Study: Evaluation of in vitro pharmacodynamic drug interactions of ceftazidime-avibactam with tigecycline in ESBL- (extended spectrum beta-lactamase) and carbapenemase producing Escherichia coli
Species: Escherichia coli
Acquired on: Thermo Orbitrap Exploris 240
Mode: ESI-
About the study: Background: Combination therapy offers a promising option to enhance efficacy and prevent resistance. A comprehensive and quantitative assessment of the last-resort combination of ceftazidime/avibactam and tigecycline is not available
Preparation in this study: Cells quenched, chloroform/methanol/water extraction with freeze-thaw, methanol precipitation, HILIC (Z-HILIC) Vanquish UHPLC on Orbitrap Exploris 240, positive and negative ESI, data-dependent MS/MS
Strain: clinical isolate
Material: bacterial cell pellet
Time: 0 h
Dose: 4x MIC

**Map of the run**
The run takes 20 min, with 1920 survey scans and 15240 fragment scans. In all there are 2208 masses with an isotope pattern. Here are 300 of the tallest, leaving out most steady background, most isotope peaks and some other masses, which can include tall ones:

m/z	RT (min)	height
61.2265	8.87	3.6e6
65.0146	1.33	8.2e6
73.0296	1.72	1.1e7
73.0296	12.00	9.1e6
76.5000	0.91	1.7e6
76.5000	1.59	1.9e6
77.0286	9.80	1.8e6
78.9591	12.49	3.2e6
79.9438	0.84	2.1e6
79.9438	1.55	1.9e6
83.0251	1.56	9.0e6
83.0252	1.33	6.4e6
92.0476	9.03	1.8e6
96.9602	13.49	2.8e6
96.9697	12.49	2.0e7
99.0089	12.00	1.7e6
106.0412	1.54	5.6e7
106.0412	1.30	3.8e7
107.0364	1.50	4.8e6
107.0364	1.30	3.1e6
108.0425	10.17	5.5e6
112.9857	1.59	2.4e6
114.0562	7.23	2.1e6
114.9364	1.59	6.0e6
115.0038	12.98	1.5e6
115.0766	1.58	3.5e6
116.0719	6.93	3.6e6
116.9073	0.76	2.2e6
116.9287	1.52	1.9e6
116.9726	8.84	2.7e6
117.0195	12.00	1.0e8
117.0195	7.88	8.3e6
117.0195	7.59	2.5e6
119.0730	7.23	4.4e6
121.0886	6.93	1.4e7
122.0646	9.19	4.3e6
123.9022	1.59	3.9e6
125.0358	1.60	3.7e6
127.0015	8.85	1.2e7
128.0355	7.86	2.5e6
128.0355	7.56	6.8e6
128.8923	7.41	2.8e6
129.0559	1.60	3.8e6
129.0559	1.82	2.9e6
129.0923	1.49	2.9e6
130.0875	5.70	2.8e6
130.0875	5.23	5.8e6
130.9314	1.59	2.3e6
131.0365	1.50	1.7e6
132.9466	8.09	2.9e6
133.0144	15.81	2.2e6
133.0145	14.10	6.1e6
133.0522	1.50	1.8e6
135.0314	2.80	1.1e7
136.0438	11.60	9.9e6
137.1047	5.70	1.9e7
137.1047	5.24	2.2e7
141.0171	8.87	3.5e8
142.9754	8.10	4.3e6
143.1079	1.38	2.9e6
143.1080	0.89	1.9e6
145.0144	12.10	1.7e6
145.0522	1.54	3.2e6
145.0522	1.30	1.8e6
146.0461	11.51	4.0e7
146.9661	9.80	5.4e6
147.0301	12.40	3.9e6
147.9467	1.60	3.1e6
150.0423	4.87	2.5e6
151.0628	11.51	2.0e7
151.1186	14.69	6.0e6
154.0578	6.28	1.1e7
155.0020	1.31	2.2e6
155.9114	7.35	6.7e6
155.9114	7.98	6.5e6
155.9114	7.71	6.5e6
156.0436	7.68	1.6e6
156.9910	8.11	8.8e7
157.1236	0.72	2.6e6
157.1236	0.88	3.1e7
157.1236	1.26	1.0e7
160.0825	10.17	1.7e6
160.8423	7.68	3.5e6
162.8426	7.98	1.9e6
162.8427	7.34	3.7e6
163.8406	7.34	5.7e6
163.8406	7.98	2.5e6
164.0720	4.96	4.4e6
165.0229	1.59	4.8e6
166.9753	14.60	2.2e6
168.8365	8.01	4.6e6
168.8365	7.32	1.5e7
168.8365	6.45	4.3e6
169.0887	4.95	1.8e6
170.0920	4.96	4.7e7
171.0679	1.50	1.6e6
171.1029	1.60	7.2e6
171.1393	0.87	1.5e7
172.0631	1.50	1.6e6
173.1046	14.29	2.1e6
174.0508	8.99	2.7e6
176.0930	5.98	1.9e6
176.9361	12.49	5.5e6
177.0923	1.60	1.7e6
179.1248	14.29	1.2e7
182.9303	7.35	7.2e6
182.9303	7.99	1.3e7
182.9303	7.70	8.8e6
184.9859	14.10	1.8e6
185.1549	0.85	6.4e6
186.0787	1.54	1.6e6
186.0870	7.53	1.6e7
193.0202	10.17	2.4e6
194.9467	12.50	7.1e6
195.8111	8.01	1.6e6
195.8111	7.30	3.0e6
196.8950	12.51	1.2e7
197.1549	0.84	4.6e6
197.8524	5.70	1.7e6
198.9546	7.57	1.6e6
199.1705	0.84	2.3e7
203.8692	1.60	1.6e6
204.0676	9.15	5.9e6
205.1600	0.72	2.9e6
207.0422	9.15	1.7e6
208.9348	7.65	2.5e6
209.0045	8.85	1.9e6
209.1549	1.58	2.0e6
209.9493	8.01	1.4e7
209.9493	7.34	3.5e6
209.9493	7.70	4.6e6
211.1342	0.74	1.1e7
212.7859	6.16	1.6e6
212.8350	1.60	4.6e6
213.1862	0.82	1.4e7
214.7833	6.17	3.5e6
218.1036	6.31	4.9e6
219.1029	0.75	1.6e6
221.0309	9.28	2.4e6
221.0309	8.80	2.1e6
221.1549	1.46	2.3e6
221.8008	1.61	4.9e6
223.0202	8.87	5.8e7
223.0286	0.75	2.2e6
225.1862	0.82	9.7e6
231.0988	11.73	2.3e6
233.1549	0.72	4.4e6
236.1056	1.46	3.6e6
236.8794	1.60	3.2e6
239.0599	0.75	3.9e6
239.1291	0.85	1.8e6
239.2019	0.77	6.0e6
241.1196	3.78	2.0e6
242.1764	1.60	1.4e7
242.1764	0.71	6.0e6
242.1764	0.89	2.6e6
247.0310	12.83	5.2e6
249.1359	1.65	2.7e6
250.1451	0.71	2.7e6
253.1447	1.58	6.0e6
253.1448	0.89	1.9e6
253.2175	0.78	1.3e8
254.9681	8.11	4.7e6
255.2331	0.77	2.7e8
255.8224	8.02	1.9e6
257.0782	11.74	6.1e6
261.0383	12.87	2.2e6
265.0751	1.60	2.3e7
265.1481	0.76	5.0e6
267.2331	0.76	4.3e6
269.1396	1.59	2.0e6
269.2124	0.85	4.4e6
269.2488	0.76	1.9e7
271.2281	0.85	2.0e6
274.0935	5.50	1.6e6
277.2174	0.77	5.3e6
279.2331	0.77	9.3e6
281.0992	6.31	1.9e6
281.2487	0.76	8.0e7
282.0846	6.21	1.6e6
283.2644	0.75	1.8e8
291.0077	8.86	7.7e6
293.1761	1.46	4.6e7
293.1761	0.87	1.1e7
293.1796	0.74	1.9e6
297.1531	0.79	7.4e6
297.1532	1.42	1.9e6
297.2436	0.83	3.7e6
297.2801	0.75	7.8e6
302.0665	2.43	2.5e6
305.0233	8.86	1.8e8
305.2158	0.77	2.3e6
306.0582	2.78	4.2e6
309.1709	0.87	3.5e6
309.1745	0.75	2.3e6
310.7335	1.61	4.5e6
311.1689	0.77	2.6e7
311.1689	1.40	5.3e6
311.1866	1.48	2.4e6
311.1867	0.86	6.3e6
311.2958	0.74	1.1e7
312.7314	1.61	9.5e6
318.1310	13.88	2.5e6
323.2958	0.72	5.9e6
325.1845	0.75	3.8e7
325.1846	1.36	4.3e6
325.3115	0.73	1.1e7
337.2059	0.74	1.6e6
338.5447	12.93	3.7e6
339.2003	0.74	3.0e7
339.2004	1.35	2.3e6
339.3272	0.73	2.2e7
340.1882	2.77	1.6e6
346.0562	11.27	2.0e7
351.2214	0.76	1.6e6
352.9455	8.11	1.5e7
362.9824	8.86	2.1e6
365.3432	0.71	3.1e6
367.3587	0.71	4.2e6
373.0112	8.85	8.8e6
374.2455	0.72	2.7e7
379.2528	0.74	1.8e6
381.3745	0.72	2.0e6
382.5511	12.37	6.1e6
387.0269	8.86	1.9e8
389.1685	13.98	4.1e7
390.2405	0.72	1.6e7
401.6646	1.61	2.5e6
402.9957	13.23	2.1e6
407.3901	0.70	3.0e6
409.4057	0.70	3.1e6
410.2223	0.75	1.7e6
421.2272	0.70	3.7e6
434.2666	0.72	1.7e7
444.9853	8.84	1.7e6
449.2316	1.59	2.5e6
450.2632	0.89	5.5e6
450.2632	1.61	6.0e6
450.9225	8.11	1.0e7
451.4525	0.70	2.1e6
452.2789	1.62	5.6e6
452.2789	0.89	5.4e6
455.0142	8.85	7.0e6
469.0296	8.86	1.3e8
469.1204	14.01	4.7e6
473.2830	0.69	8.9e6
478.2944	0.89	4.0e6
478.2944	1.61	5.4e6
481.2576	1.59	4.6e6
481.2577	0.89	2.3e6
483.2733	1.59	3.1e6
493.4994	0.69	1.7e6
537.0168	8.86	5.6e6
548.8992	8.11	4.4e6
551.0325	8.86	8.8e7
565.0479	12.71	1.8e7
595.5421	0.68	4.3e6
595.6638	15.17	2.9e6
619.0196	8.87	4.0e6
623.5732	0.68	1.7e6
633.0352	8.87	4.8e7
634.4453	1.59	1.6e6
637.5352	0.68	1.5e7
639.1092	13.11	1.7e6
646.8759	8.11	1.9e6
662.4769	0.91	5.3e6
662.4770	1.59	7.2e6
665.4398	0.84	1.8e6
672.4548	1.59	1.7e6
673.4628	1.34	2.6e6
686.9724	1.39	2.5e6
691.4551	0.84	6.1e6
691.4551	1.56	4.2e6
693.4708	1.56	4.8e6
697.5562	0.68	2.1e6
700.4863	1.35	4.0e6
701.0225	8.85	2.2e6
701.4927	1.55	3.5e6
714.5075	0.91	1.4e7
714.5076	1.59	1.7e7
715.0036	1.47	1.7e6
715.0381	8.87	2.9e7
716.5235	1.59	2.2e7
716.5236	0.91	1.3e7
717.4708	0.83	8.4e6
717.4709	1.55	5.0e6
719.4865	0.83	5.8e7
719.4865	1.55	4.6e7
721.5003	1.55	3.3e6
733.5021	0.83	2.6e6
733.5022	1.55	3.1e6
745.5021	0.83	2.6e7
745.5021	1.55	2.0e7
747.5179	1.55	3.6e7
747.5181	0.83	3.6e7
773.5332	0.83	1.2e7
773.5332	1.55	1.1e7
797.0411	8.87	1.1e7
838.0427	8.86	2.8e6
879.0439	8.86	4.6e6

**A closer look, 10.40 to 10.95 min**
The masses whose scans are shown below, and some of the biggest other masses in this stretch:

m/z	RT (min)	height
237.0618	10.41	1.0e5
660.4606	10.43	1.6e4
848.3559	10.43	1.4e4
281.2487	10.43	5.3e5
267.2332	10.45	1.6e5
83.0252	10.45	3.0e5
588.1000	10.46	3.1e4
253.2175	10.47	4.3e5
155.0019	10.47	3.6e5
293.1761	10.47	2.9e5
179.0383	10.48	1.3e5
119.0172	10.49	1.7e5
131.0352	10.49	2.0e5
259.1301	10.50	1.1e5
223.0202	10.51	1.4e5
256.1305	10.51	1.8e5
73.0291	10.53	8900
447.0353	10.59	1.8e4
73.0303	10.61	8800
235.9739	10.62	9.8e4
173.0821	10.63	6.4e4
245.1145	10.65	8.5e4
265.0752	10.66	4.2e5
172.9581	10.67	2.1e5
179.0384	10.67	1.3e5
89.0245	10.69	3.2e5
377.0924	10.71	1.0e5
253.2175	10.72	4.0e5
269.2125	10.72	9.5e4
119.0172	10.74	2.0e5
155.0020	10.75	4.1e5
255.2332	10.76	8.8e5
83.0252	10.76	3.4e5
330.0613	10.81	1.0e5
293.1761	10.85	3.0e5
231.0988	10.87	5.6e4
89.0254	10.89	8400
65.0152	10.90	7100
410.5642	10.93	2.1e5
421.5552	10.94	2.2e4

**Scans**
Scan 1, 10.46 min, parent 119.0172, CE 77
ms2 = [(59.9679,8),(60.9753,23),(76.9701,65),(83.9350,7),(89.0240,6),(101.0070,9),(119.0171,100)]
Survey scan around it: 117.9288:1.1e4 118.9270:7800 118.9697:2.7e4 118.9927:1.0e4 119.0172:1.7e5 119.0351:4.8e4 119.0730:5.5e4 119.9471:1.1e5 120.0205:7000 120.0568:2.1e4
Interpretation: Ion formula probably C4H7O2S-.
Fragment ions:
  60.9753 CHOS-
  76.9701 CHO2S-
  101.0070 C4H5OS-
  119.0171 C4H7O2S- precursor

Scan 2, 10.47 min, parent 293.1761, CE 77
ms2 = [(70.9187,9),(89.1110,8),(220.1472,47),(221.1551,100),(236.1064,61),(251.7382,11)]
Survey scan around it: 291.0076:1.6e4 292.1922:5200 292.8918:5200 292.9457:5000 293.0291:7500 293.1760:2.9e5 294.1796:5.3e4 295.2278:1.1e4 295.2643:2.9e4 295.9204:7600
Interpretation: Precursor ion composition C17H25O4-; no structure assigned.
Fragment ions:
  220.1472 C14H20O2-•
  221.1551 C14H21O2-
  236.1064 C13H16O4-•

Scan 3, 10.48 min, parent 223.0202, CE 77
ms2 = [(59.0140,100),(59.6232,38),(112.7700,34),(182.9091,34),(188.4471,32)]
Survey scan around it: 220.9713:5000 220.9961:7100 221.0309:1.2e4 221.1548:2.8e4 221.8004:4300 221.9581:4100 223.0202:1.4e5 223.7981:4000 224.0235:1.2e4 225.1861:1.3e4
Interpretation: Probably not a sample metabolite as such: salt cluster ion, C6H9O6Na2-. A better scan would help confirm this.

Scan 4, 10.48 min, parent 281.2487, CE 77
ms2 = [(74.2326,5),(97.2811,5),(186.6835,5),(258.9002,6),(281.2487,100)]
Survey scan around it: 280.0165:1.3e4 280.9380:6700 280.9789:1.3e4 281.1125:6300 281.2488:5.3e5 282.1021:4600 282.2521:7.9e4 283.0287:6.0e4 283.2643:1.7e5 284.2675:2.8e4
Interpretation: Composition C18H33O2-; not identified further. A better scan would help confirm this.

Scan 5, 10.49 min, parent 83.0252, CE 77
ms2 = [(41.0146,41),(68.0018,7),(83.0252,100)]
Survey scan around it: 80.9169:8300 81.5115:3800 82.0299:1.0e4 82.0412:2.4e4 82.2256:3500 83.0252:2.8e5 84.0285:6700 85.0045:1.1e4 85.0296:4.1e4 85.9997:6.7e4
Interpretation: Ion C3H3N2O-, likely [M-H]- of C3H4N2O; structure open.
Fragment ions:
  68.0018 C2N2O-•
  83.0252 C3H3N2O- precursor
Structure candidates for C3H4N2O [M-H]-, most likely first:
  N-cyanoacetamide, CC(=O)NC#N 0.39
  something else 0.61

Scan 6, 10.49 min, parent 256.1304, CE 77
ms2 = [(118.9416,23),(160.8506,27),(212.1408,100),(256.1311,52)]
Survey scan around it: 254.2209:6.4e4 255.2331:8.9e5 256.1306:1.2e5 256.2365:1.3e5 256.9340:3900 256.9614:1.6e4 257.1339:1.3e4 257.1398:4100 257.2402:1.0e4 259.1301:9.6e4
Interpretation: Ion formula probably C11H18N3O4-. The spectrum may be mixed.
Fragment ions:
  212.1408 C10H18N3O2-
  256.1311 C11H18N3O4- precursor
Structure candidates for C11H19N3O4 [M-H]-, most likely first:
  C=C(NC(=O)CNC(=O)C(N)CC(C)C)C(=O)O (in silico) 0.07
  PyroGlu-Lys, NCCCCC(NC(=O)C1CCC(=O)N1)C(=O)O 0.04
  something else 0.89

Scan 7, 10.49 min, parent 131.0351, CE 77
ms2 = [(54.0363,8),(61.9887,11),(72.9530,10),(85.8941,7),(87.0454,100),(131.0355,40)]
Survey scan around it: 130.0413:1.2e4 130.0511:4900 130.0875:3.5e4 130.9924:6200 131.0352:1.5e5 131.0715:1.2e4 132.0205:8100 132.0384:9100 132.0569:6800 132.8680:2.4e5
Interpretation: Composition C5H7O4-; not identified further.
Fragment ions:
  87.0454 C4H7O2-
  131.0355 C5H7O4- precursor

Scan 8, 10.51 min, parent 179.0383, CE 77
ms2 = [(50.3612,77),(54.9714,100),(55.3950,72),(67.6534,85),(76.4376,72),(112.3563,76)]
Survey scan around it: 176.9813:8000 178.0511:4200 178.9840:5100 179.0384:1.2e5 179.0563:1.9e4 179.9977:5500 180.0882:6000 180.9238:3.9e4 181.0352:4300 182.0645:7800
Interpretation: Ion formula probably C6H11O4S-. A better scan would help confirm this. Some main peaks are unassigned, so the spectrum may be mixed.

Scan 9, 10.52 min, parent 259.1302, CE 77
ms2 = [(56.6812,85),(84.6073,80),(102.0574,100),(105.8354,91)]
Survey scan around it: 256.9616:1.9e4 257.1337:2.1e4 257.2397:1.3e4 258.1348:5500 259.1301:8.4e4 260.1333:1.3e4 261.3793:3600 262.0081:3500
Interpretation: Ion formula probably C11H19N2O5-. A better scan would help confirm this. Some main peaks are unassigned, so the spectrum may be mixed.

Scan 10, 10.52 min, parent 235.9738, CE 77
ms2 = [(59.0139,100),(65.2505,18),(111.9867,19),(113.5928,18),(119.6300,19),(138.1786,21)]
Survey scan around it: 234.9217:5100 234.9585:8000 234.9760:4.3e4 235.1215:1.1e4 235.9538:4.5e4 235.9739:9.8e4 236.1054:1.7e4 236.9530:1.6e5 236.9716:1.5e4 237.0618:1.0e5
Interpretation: Likely inorganic or metal-containing ion. A better scan would help confirm this.

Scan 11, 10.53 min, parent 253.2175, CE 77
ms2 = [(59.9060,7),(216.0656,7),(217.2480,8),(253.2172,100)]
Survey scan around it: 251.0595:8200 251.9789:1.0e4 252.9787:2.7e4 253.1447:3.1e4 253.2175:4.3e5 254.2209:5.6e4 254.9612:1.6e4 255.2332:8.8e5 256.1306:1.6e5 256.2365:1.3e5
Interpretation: Composition C16H29O2-; not identified further.

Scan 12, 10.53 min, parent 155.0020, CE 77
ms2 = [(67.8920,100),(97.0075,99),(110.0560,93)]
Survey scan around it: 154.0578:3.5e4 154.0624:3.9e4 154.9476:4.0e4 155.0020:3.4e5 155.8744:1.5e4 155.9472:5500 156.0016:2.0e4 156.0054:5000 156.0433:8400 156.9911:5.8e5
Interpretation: Ion formula probably C3H7O5S-. A better scan would help confirm this. Some main peaks are unassigned, so the spectrum may be mixed.

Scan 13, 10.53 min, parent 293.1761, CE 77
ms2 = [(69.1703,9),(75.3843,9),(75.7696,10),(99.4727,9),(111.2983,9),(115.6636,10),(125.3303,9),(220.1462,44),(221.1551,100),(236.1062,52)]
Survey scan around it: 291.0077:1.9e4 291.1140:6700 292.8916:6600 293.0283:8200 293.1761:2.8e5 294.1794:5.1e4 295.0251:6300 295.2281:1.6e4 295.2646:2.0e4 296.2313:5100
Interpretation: Ion C17H25O4-, likely [M-H]- of C17H26O4; structure open.
Fragment ions:
  220.1462 C14H20O2-•
  221.1551 C14H21O2-
  236.1062 C13H16O4-•
Structure candidates for C17H26O4 [M-H]-, most likely first:
  CC(C)(C)C1=CC(O)(CCC(=O)O)C=C(C(C)(C)C)C1=O 0.36
  CCOC(=O)C1=CC(O)(C(C)(C)C)C(=O)C(C(C)(C)C)=C1 0.04
  (3,5-ditert-butyl-4-hydroxyphenyl) 3-hydroxypropanoate, CC(C)(C)c1cc(OC(=O)CCO)cc(C(C)(C)C)c1O 0.04
  something else 0.56

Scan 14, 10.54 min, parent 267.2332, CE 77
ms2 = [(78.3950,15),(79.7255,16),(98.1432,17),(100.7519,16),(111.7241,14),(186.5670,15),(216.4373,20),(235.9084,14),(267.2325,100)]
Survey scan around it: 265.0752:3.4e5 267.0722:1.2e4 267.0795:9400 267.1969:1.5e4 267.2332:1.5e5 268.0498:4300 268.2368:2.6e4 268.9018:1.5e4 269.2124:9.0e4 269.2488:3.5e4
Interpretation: Ion formula probably C17H31O2-. A better scan would help confirm this. Some main peaks are unassigned, so the spectrum may be mixed.

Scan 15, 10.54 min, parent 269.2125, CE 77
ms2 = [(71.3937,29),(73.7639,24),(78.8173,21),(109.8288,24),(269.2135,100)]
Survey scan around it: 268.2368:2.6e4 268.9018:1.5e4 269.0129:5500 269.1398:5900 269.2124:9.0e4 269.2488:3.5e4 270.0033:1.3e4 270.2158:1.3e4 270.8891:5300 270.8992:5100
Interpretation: Composition C16H29O3-; not identified further. May be an in-source fragment.

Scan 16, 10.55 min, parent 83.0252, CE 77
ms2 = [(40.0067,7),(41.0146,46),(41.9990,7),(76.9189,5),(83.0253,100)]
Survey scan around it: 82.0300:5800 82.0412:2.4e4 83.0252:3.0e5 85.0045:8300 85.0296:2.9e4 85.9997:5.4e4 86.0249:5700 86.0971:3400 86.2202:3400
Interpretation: Ion C3H3N2O-, likely [M-H]- of C3H4N2O; structure open.
Fragment ions:
  41.9990 CNO-
  83.0253 C3H3N2O- precursor
Structure candidates for C3H4N2O [M-H]-, most likely first:
  N-cyanoacetamide, CC(=O)NC#N 0.32
  something else 0.68

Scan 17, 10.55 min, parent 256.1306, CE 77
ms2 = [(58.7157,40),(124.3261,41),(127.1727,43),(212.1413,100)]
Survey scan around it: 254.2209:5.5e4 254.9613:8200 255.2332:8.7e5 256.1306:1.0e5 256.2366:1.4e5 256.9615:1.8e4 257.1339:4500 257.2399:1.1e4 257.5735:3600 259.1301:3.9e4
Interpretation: Composition C11H18N3O4-; not identified further. A better scan would help confirm this. The spectrum may be mixed.

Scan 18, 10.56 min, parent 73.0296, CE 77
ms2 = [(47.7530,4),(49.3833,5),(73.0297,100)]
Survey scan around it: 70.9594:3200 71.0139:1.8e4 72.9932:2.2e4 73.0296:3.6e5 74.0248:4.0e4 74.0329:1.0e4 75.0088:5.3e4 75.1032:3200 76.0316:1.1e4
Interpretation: Composition C3H5O2-; not identified further. A better scan would help confirm this.

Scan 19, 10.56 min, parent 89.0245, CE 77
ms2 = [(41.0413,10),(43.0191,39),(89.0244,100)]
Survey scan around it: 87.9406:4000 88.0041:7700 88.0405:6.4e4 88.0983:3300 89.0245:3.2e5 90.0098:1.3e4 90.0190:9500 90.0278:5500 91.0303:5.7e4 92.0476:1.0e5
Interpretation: Composition C3H5O3-; not identified further. A better scan would help confirm this.
Fragment ions:
  43.0191 C2H3O-
  89.0244 C3H5O3- precursor

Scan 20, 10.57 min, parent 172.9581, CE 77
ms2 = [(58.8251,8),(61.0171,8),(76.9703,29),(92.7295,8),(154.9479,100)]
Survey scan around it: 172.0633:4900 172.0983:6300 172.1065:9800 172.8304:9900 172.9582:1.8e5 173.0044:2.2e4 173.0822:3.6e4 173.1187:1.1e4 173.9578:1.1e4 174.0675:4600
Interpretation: Ion formula probably C2H5O5S2-. A better scan would help confirm this.
Fragment ions:
  76.9703 CHO2S-
  154.9479 C2H3O4S2-

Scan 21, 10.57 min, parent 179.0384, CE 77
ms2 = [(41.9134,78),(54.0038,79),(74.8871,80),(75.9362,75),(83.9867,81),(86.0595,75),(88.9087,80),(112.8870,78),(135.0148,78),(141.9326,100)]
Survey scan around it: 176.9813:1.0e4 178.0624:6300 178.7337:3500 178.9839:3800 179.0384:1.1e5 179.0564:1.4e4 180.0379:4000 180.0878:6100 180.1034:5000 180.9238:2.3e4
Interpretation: Ion formula probably C6H11O4S-. A better scan would help confirm this. Some main peaks are unassigned, so the spectrum may be mixed.

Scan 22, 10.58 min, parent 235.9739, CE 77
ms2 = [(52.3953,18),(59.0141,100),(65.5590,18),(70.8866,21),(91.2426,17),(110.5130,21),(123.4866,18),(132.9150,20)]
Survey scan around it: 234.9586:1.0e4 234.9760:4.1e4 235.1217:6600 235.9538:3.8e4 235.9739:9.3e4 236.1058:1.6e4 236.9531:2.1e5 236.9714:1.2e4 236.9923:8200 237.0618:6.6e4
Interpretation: Likely inorganic or metal-containing ion. A better scan would help confirm this.

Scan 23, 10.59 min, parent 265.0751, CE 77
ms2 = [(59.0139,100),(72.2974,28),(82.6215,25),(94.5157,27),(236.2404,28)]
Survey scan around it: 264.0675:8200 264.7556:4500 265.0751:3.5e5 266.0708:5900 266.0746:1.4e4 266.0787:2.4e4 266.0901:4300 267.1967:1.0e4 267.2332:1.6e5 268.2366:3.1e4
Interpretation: Composition C10H17O6S-; not identified further. A better scan would help confirm this. Some main peaks are unassigned, so the spectrum may be mixed.

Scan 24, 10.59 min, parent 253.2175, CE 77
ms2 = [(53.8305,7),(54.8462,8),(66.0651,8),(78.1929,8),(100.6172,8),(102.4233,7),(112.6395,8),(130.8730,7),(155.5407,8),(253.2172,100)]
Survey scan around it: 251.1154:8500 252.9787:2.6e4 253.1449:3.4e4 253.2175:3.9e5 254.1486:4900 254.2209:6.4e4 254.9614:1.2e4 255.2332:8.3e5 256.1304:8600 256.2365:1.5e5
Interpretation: Composition C16H29O2-; not identified further. A better scan would help confirm this.

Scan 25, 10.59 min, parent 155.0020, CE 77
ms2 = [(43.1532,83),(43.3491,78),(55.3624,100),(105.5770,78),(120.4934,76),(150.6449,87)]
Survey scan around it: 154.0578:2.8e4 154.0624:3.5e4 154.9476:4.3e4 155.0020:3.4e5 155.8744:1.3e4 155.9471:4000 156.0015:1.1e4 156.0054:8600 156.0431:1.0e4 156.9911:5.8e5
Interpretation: Ion formula probably C3H7O5S-. A better scan would help confirm this. Some main peaks are unassigned, so the spectrum may be mixed.

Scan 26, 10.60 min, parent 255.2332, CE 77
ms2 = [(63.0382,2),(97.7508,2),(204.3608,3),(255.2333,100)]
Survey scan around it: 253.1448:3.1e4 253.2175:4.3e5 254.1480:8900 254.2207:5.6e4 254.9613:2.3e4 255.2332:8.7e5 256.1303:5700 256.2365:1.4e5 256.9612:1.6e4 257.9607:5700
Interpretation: Ion formula probably C16H31O2-. A better scan would help confirm this.

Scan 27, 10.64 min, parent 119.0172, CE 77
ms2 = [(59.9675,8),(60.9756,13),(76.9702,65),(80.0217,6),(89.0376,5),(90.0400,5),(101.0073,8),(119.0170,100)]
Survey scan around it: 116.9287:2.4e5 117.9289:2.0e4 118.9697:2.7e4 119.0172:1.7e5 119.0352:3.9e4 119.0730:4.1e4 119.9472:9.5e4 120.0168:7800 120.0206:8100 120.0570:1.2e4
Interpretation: Ion formula probably C4H7O2S-. Class: Sulfonyls.
Fragment ions:
  60.9756 CHOS-
  76.9702 CHO2S-
  101.0073 C4H5OS-
  119.0170 C4H7O2S- precursor

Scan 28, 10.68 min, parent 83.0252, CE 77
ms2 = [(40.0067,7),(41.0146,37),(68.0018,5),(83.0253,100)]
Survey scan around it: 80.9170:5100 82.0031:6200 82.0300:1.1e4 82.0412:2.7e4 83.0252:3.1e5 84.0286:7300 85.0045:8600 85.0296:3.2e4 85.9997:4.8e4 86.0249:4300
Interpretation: Ion C3H3N2O-, likely [M-H]- of C3H4N2O; structure open.
Fragment ions:
  68.0018 C2N2O-•
  83.0253 C3H3N2O- precursor
Structure candidates for C3H4N2O [M-H]-, most likely first:
  N-cyanoacetamide, CC(=O)NC#N 0.43
  something else 0.57

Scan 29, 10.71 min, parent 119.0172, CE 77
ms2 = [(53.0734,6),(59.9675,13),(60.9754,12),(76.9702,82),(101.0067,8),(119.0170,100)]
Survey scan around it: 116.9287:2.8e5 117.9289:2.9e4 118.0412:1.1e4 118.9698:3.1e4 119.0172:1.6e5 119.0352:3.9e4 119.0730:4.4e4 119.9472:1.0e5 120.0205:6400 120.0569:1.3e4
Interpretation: Ion formula probably C4H7O2S-.
Fragment ions:
  60.9754 CHOS-
  76.9702 CHO2S-
  101.0067 C4H5OS-
  119.0170 C4H7O2S- precursor

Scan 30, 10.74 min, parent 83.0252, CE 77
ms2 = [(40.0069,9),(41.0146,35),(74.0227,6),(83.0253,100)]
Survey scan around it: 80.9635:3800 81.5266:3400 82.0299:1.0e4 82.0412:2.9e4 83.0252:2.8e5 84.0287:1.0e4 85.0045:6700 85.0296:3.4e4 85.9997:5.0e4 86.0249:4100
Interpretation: Composition C3H3N2O-; not identified further.
Structure candidates for C3H4N2O [M-H]-, most likely first:
  1,3-Dihydroimidazol-2-one, O=c1[nH]cc[nH]1 0.28
  Cyanoacetamide, N#CCC(N)=O 0.05
  4H-1,3-oxazol-5-imine, N=C1CN=CO1 0.04
  something else 0.63

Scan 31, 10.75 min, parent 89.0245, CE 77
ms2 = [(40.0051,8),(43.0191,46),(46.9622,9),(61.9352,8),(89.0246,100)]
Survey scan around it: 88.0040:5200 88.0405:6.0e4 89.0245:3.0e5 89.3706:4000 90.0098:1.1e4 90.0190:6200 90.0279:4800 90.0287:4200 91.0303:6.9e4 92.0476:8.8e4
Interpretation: Composition C3H5O3-; not identified further.
Fragment ions:
  43.0191 C2H3O-
  89.0246 C3H5O3- precursor

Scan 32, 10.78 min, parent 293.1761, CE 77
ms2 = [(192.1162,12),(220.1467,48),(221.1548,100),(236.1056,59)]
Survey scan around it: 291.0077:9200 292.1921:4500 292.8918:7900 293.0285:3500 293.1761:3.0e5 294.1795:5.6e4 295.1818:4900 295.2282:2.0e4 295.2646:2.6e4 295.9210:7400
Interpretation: Ion C17H25O4-, likely [M-H]- of C17H26O4; structure open.
Fragment ions:
  192.1162 C12H16O2-•
  220.1467 C14H20O2-•
  221.1548 C14H21O2-
  236.1056 C13H16O4-•
Structure candidates for C17H26O4 [M-H]-, most likely first:
  CC(C)(C)C1=CC(O)(CCC(=O)O)C=C(C(C)(C)C)C1=O 0.36
  CCOC(=O)C1=CC(O)(C(C)(C)C)C(=O)C(C(C)(C)C)=C1 0.04
  (3,5-ditert-butyl-4-hydroxyphenyl) 3-hydroxypropanoate, CC(C)(C)c1cc(OC(=O)CCO)cc(C(C)(C)C)c1O 0.04
  something else 0.56

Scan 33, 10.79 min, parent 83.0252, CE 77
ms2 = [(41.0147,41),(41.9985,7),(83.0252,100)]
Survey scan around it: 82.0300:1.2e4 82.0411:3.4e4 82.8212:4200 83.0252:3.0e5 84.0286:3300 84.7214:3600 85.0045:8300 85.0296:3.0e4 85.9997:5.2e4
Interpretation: Ion C3H3N2O-, likely [M-H]- of C3H4N2O; structure open.
Fragment ions:
  41.9985 CNO-
  83.0252 C3H3N2O- precursor
Structure candidates for C3H4N2O [M-H]-, most likely first:
  N-cyanoacetamide, CC(=O)NC#N 0.35
  something else 0.65

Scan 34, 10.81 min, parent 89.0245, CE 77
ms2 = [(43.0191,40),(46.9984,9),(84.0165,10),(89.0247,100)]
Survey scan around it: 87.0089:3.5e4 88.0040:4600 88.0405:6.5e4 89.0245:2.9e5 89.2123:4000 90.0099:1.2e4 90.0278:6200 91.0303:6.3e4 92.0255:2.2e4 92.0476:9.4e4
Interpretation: Composition C3H5O3-; not identified further.
Fragment ions:
  43.0191 C2H3O-
  89.0247 C3H5O3- precursor

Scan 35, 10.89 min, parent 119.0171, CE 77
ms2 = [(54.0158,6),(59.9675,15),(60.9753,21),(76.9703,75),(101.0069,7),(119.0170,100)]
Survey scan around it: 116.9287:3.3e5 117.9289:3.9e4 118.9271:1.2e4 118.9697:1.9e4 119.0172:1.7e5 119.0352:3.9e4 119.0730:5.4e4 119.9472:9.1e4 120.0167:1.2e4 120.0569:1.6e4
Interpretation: Ion formula probably C4H7O2S-.
Fragment ions:
  60.9753 CHOS-
  76.9703 CHO2S-
  101.0069 C4H5OS-
  119.0170 C4H7O2S- precursor

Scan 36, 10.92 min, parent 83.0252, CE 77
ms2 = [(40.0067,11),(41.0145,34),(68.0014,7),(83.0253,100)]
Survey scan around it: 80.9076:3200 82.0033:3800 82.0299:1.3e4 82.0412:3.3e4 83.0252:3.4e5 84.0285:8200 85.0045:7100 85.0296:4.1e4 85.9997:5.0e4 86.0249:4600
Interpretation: Ion C3H3N2O-, likely [M-H]- of C3H4N2O; structure open.
Fragment ions:
  68.0014 C2N2O-•
  83.0253 C3H3N2O- precursor
Structure candidates for C3H4N2O [M-H]-, most likely first:
  N-cyanoacetamide, CC(=O)NC#N 0.43
  something else 0.57

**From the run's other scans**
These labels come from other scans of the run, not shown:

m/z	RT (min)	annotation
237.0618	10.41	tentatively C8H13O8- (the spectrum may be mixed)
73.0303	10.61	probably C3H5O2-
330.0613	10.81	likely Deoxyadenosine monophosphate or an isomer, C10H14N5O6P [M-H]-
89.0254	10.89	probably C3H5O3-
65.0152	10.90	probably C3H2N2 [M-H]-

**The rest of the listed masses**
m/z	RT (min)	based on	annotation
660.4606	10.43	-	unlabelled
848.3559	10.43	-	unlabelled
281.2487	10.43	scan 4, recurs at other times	probably C18H33O2- (perhaps background, or a peak's tail)
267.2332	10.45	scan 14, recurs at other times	tentatively C17H31O2- (the spectrum may be mixed) (perhaps background, or a peak's tail)
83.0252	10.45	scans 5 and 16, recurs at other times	probably C3H4N2O [M-H]- (perhaps background, or a peak's tail)
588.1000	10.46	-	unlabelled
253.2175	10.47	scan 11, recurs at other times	probably C16H29O2- (perhaps background, or a peak's tail)
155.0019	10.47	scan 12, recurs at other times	tentatively C3H7O5S- (the spectrum may be mixed) (perhaps background, or a peak's tail)
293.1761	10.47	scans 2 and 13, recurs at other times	probably C17H26O4 [M-H]- (perhaps background, or a peak's tail)
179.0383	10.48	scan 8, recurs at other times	tentatively C6H11O4S- (the spectrum may be mixed) (perhaps background, or a peak's tail)
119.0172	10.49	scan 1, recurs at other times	tentatively C4H7O2S- (perhaps background, or a peak's tail)
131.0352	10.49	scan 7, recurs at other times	C5H7O4- (perhaps background, or a peak's tail)
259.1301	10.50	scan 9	tentatively C11H19N2O5- (the spectrum may be mixed)
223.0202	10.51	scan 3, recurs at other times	probably a salt cluster ion (perhaps background, or a peak's tail)
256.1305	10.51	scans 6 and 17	tentatively C11H18N3O4- (the spectrum may be mixed)
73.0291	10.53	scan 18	probably C3H5O2-
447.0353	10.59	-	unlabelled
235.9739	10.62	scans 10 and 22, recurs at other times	probably an inorganic or metal-containing ion (perhaps background, or a peak's tail)
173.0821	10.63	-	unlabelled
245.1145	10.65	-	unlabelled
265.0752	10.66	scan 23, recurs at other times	probably C10H17O6S- (the spectrum may be mixed) (perhaps background, or a peak's tail)
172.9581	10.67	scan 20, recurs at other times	tentatively C2H5O5S2- (perhaps background, or a peak's tail)
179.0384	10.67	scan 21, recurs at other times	tentatively C6H11O4S- (the spectrum may be mixed) (perhaps background, or a peak's tail)
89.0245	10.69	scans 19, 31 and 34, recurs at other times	probably C3H5O3- (perhaps background, or a peak's tail)
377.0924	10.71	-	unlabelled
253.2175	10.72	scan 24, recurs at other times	probably C16H29O2- (perhaps background, or a peak's tail)
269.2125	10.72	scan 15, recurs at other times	probably C16H29O3- (perhaps background, or a peak's tail)
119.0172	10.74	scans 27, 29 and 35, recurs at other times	tentatively C4H7O2S- (perhaps background, or a peak's tail)
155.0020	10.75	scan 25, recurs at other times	tentatively C3H7O5S- (the spectrum may be mixed) (perhaps background, or a peak's tail)
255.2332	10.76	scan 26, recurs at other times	tentatively C16H31O2- (perhaps background, or a peak's tail)
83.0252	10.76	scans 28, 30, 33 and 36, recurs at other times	probably C3H4N2O [M-H]- (perhaps background, or a peak's tail)
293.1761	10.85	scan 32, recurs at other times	probably C17H26O4 [M-H]- (perhaps background, or a peak's tail)
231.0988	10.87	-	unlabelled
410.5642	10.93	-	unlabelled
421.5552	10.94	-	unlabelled